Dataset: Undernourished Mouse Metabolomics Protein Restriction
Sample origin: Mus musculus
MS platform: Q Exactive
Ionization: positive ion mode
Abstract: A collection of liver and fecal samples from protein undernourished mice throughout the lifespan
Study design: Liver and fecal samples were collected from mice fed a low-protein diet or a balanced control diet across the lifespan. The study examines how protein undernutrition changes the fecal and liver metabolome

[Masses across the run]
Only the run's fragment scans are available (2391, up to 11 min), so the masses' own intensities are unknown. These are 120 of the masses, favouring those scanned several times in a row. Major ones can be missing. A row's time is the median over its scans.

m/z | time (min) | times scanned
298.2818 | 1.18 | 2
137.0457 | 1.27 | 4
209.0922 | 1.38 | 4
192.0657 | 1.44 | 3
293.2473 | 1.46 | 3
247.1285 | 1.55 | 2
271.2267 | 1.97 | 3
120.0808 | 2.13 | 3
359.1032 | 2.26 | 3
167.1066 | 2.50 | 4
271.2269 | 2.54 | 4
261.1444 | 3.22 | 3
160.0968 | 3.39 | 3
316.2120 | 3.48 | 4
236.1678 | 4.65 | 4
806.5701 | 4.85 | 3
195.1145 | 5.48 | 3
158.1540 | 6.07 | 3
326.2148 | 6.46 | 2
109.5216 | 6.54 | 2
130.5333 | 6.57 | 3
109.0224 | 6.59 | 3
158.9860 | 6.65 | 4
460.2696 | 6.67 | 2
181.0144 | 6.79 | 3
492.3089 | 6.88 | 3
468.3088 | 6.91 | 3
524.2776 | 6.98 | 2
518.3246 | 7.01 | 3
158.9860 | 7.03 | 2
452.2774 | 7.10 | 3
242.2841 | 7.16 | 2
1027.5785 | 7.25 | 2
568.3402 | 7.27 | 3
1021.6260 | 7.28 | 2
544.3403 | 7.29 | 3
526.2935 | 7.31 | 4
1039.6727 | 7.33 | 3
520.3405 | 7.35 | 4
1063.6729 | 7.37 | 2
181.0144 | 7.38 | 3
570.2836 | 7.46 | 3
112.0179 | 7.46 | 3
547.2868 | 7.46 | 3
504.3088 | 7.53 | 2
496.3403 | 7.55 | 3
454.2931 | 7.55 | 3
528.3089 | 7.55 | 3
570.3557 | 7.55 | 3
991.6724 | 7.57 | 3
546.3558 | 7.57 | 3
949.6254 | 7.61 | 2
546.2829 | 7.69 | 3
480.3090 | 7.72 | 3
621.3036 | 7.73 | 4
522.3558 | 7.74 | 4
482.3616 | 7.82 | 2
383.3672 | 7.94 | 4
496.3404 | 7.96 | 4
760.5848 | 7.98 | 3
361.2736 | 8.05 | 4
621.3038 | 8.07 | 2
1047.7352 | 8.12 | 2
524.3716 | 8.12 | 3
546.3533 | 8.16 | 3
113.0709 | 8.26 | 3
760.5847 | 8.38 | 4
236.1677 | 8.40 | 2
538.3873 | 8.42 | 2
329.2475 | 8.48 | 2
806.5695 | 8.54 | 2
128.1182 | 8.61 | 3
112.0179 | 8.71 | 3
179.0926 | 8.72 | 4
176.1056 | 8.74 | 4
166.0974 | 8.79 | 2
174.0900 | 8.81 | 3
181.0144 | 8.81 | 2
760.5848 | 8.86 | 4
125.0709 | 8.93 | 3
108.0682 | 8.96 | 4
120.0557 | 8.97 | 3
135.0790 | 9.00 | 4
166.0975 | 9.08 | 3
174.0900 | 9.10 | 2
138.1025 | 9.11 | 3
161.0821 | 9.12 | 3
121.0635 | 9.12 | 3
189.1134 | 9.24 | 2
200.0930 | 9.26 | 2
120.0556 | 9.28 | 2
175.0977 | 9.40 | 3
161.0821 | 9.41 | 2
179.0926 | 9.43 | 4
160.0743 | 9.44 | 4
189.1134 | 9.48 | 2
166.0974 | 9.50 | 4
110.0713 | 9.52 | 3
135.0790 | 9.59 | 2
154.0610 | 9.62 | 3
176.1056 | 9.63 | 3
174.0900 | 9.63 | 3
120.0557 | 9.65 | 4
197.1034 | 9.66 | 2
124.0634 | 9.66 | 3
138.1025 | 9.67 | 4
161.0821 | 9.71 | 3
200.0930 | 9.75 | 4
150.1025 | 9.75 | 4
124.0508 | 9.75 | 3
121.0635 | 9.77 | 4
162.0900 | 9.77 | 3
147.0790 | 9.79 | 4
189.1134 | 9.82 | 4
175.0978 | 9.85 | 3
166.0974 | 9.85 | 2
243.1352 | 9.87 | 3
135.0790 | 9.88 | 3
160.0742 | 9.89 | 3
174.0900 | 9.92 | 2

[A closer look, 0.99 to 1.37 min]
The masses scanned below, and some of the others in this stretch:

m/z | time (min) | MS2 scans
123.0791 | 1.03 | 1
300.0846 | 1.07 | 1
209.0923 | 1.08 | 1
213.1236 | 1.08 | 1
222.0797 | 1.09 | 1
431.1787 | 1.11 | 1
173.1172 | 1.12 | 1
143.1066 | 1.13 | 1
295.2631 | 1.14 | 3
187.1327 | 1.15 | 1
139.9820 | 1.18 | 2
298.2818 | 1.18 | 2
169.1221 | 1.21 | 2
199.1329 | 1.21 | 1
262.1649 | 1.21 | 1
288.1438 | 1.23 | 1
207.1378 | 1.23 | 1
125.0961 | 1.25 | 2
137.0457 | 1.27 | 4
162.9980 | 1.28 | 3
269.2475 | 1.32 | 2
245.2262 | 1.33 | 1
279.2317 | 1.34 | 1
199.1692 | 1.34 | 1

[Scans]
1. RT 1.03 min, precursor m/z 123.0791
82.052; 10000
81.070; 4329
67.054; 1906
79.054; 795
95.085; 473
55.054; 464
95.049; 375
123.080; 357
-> By mass alone: 81.070 C6H9+, 79.054 C6H7+, 67.054 C5H7+. Formula: undetermined. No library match.

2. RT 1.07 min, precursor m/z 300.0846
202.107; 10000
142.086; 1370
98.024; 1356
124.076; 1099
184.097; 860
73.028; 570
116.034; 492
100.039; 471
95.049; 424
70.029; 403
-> [M+H]+ of C9H18NO8P, probably Phosphopantothenic acid, CC(C)(COP(=O)(O)O)C(O)C(=O)NCCC(=O)O. Likely class: Carboxylic acids and derivatives.
Chance of each structure for C9H18NO8P [M+H]+: Phosphopantothenic acid, CC(C)(COP(=O)(O)O)C(O)C(=O)NCCC(=O)O 0.82; not listed 0.18
Peaks: 202.107: C9H16NO4+ from *CC(C)(C)C(O)C(=O)NCCC(=O)O; 142.086: C7H12NO2+; 124.076: C7H10NO+; 116.034: C4H6NO3+ from *C(=O)NCCC(=O)O; 100.039: C4H6NO2+; 98.024: C4H4NO2+; 95.049: C6H7O+; 73.028: C3H5O2+; 70.029: C3H4NO+

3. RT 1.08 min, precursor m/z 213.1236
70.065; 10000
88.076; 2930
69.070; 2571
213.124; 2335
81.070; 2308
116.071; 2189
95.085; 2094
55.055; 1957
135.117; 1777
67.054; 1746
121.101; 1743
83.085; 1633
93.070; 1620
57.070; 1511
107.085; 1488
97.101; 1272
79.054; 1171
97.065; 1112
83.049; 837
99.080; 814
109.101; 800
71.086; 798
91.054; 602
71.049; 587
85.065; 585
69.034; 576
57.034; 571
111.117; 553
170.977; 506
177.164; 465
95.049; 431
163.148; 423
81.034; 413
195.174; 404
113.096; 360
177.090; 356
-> Likely formula C10H16N2O3 ([M+H]+, ion C10H17N2O3+).
Chance of each structure for C10H16N2O3 [M+H]+: Pro-Pro, O=C(O)C1CCCN1C(=O)C1CCCN1 0.12; not listed 0.88
Peaks: 213.124: C10H17N2O3+ (precursor); 121.101: C9H13+ loss of CH4N2O3; 116.071: C5H10NO2+ loss of C5H7NO; 111.117: C8H15+; 109.101: C8H13+; 107.085: C8H11+; 99.080: C6H11O+; 97.101: C7H13+; 97.065: C6H9O+; 95.085: C7H11+; 95.049: C6H7O+; 93.070: C7H9+; 91.054: C7H7+; 88.076: C4H10NO+; 85.065: C5H9O+; 83.085: C6H11+; 83.049: C5H7O+; 81.070: C6H9+; 81.034: C5H5O+; 79.054: C6H7+; 71.086: C5H11+; 71.049: C4H7O+; 70.065: C4H8N+; 69.070: C5H9+; 69.034: C4H5O+; 67.054: C5H7+; 57.070: C4H9+; 57.034: C3H5O+; 55.055: C4H7+

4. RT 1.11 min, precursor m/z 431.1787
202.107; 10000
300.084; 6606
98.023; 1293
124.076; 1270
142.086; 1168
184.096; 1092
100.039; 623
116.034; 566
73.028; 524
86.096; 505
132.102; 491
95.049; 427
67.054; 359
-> By mass alone: 142.086 C7H12NO2+, 124.076 C7H10NO+, 116.034 C4H6NO3+, 100.039 C4H6NO2+, 98.023 C4H4NO2+, 86.096 C5H12N+, 73.028 C3H5O2+. Tentative formulas, best first: C20H28N2NaO7+ 0.48. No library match.

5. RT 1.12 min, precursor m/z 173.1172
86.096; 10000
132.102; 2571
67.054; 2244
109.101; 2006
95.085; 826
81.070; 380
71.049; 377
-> Mass differences fit CH2O2 + H2O to 109.101. By mass alone: 132.102 C6H14NO2+, 109.101 C8H13+, 95.085 C7H11+, 67.054 C5H7+. Formula: undetermined. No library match.

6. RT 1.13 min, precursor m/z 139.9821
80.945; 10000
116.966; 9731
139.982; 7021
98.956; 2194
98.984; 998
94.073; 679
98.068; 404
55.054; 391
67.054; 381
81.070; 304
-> Reads as inorganic or metal-containing ion.

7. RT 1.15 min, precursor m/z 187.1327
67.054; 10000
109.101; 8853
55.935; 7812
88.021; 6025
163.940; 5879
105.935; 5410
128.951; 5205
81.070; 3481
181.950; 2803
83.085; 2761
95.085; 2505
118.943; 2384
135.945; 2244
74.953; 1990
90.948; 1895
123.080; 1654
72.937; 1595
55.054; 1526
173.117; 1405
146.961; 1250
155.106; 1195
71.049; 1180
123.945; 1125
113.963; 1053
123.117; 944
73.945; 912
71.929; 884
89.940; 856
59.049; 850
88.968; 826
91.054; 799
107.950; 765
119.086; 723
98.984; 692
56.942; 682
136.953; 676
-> Likely formula C10H18O3 ([M+H]+, ion C10H19O3+). Much of the strong signal is not assigned to this ion.

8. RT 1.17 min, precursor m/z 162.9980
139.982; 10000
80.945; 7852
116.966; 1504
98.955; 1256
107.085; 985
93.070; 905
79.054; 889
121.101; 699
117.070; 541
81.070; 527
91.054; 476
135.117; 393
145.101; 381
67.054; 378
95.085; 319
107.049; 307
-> Reads as inorganic or metal-containing ion. This scan alone may not settle the call.

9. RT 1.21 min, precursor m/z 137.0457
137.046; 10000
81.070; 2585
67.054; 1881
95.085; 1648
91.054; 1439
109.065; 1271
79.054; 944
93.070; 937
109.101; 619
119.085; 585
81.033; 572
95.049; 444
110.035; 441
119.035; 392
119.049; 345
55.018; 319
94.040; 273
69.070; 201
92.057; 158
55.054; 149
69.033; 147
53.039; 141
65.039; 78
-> The ion is C5H5N4O+.

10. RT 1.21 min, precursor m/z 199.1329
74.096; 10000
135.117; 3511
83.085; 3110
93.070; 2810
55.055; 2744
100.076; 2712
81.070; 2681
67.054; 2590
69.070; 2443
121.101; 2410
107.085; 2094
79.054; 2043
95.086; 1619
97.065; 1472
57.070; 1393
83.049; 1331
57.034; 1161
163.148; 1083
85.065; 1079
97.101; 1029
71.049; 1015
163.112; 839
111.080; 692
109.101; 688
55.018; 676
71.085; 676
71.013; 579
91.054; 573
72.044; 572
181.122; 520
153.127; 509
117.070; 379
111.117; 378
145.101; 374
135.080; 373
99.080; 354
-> The ion is C11H19O3+.
Peaks: 181.122: C11H17O2+ loss of H2O; 163.112: C11H15O+ loss of 2 H2O; 153.127: C10H17O+ loss of CH2O2; 135.117: C10H15+ loss of CH2O2 + H2O; 121.101: C9H13+ loss of C2H6O3; 111.080: C7H11O+ loss of C4H8O2; 109.101: C8H13+ loss of C3H6O3; 107.085: C8H11+ loss of C3H8O3; 97.101: C7H13+; 97.065: C6H9O+; 95.086: C7H11+; 93.070: C7H9+; 91.054: C7H7+; 85.065: C5H9O+; 83.085: C6H11+; 83.049: C5H7O+; 81.070: C6H9+; 79.054: C6H7+; 71.085: C5H11+; 71.049: C4H7O+; 71.013: C3H3O2+; 69.070: C5H9+; 67.054: C5H7+; 57.070: C4H9+; 57.034: C3H5O+; 55.055: C4H7+; 55.018: C3H3O+

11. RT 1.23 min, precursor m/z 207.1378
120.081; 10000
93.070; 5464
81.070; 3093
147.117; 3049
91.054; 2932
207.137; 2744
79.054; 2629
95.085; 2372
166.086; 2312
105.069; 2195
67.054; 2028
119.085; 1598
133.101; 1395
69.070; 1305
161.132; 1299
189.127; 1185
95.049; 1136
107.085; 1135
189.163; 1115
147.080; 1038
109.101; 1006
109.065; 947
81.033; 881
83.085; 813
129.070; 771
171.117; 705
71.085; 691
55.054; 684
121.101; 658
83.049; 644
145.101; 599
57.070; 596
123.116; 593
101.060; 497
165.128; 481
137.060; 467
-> Mass differences fit H2O to 189.127, CH2O2 to 161.132, C2H4O2 to 147.117. By mass alone: 161.132 C12H17+, 147.117 C11H15+, 145.101 C11H13+, 133.101 C10H13+, 123.116 C9H15+, 121.101 C9H13+, 119.085 C9H11+, 109.101 C8H13+, 109.065 C7H9O+, 107.085 C8H11+, 105.069 C8H9+, 95.085 C7H11+, 95.049 C6H7O+, 93.070 C7H9+, 91.054 C7H7+, 83.085 C6H11+, 83.049 C5H7O+, 81.070 C6H9+, 81.033 C5H5O+, 79.054 C6H7+, 71.085 C5H11+, 69.070 C5H9+, 67.054 C5H7+, 57.070 C4H9+, 55.054 C4H7+. Possible markers: 91.054 (benzyl or tropylium). Formula: undetermined. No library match.

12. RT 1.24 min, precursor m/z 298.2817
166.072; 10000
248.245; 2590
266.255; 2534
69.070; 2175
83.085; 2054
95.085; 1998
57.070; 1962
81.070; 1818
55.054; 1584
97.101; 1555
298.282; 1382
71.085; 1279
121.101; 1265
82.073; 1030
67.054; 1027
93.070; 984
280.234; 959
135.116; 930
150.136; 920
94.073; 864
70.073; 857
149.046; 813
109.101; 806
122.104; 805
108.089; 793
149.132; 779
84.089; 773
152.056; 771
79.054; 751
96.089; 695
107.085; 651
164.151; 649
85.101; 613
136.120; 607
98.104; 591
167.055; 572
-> Mass differences fit CH4O to 266.255. By mass alone: 97.101 C7H13+, 95.085 C7H11+, 93.070 C7H9+, 85.101 C6H13+, 83.085 C6H11+, 81.070 C6H9+, 79.054 C6H7+, 71.085 C5H11+, 69.070 C5H9+, 67.054 C5H7+, 57.070 C4H9+, 55.054 C4H7+. Formula: undetermined. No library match.

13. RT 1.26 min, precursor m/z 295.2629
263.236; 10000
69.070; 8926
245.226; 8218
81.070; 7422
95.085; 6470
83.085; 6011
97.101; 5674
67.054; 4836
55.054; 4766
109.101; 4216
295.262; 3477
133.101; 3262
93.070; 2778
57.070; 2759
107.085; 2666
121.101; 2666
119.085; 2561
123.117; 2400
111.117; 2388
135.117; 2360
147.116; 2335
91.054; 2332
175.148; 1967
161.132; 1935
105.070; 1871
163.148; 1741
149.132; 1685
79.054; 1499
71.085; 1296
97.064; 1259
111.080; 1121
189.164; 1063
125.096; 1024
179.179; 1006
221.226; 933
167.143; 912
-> A weak lead: FA 18:1;O methyl ester, C19H36O3, [M+H-H2O]+.
Peaks: 295.262: C19H35O2+ (precursor); 263.236: C18H31O+ loss of CH4O; 245.226: C18H29+; 221.226: C16H29+ loss of C3H6O2; 179.179: C13H23+; 167.143: C11H19O+; 163.148: C12H19+; 161.132: C12H17+; 149.132: C11H17+; 147.116: C11H15+; 135.117: C10H15+; 133.101: C10H13+; 125.096: C8H13O+; 123.117: C9H15+; 121.101: C9H13+; 119.085: C9H11+; 111.117: C8H15+; 111.080: C7H11O+; 109.101: C8H13+; 107.085: C8H11+; 105.070: C8H9+; 97.101: C7H13+; 97.064: C6H9O+; 95.085: C7H11+; 93.070: C7H9+; 91.054: C7H7+; 83.085: C6H11+; 81.070: C6H9+; 79.054: C6H7+; 71.085: C5H11+; 69.070: C5H9+; 67.054: C5H7+; 57.070: C4H9+; 55.054: C4H7+

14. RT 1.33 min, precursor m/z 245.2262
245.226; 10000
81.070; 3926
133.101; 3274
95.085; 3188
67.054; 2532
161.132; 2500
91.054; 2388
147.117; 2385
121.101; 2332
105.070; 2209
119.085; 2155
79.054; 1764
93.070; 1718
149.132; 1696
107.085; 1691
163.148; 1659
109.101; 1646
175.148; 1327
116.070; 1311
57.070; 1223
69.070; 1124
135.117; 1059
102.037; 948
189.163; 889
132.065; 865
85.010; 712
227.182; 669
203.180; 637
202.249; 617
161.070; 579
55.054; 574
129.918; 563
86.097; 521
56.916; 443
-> Mass differences fit C3H6 to 203.180, C4H8 to 189.163. By mass alone: 163.148 C12H19+, 161.132 C12H17+, 149.132 C11H17+, 147.117 C11H15+, 135.117 C10H15+, 133.101 C10H13+, 121.101 C9H13+, 119.085 C9H11+, 109.101 C8H13+, 107.085 C8H11+, 105.070 C8H9+, 95.085 C7H11+, 93.070 C7H9+, 91.054 C7H7+, 81.070 C6H9+, 79.054 C6H7+, 69.070 C5H9+, 67.054 C5H7+, 57.070 C4H9+, 55.054 C4H7+. Possible markers: 91.054 (benzyl or tropylium). Formula: undetermined. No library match.

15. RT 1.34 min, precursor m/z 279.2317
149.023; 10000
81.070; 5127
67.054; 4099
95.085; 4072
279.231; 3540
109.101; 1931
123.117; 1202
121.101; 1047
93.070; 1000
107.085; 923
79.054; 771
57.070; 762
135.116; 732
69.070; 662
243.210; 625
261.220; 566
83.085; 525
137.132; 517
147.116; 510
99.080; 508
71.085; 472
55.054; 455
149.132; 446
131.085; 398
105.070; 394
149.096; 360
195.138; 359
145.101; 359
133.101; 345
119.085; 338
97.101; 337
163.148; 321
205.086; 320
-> The ion is C18H31O2+. Likely class: Fatty Acyls.
Peaks: 279.231: C18H31O2+ (precursor); 261.220: C18H29O+ loss of H2O; 243.210: C18H27+ loss of 2 H2O; 149.132: C11H17+; 147.116: C11H15+; 137.132: C10H17+; 135.116: C10H15+; 123.117: C9H15+; 121.101: C9H13+; 109.101: C8H13+; 107.085: C8H11+; 99.080: C6H11O+; 95.085: C7H11+; 93.070: C7H9+; 83.085: C6H11+; 81.070: C6H9+; 79.054: C6H7+; 71.085: C5H11+; 69.070: C5H9+; 67.054: C5H7+; 57.070: C4H9+; 55.054: C4H7+

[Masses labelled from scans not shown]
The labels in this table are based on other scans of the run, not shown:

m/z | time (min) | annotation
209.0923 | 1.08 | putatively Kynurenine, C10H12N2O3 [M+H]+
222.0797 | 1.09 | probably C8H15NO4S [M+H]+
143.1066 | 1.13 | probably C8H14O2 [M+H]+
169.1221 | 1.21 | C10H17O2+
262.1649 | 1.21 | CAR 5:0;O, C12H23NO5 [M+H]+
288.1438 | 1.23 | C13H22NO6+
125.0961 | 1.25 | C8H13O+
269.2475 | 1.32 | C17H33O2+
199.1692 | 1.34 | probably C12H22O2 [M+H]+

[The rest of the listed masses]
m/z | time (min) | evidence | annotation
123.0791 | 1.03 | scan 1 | unknown
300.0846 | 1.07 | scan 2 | likely Phosphopantothenic acid, C9H18NO8P [M+H]+
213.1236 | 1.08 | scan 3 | probably C10H16N2O3 [M+H]+
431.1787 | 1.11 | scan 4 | unknown
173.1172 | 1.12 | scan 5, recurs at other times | unknown (perhaps background, or a peak's tail)
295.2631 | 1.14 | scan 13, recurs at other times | tentatively FA 18:1;O methyl ester, C19H36O3 [M+H-H2O]+ (perhaps background, or a peak's tail)
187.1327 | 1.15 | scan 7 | probably C10H18O3 [M+H]+ (the spectrum may be mixed)
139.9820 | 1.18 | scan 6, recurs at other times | probably an inorganic or metal-containing ion (perhaps background, or a peak's tail)
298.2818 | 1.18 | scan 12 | unknown
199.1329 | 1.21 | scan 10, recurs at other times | C11H19O3+ (perhaps background, or a peak's tail)
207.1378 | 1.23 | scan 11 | unknown
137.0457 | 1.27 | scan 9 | probably C5H5N4O+
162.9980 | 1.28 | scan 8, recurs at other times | probably an inorganic or metal-containing ion (perhaps background, or a peak's tail)
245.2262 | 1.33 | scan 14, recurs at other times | unknown (perhaps background, or a peak's tail)
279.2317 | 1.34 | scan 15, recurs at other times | C18H31O2+ (perhaps background, or a peak's tail)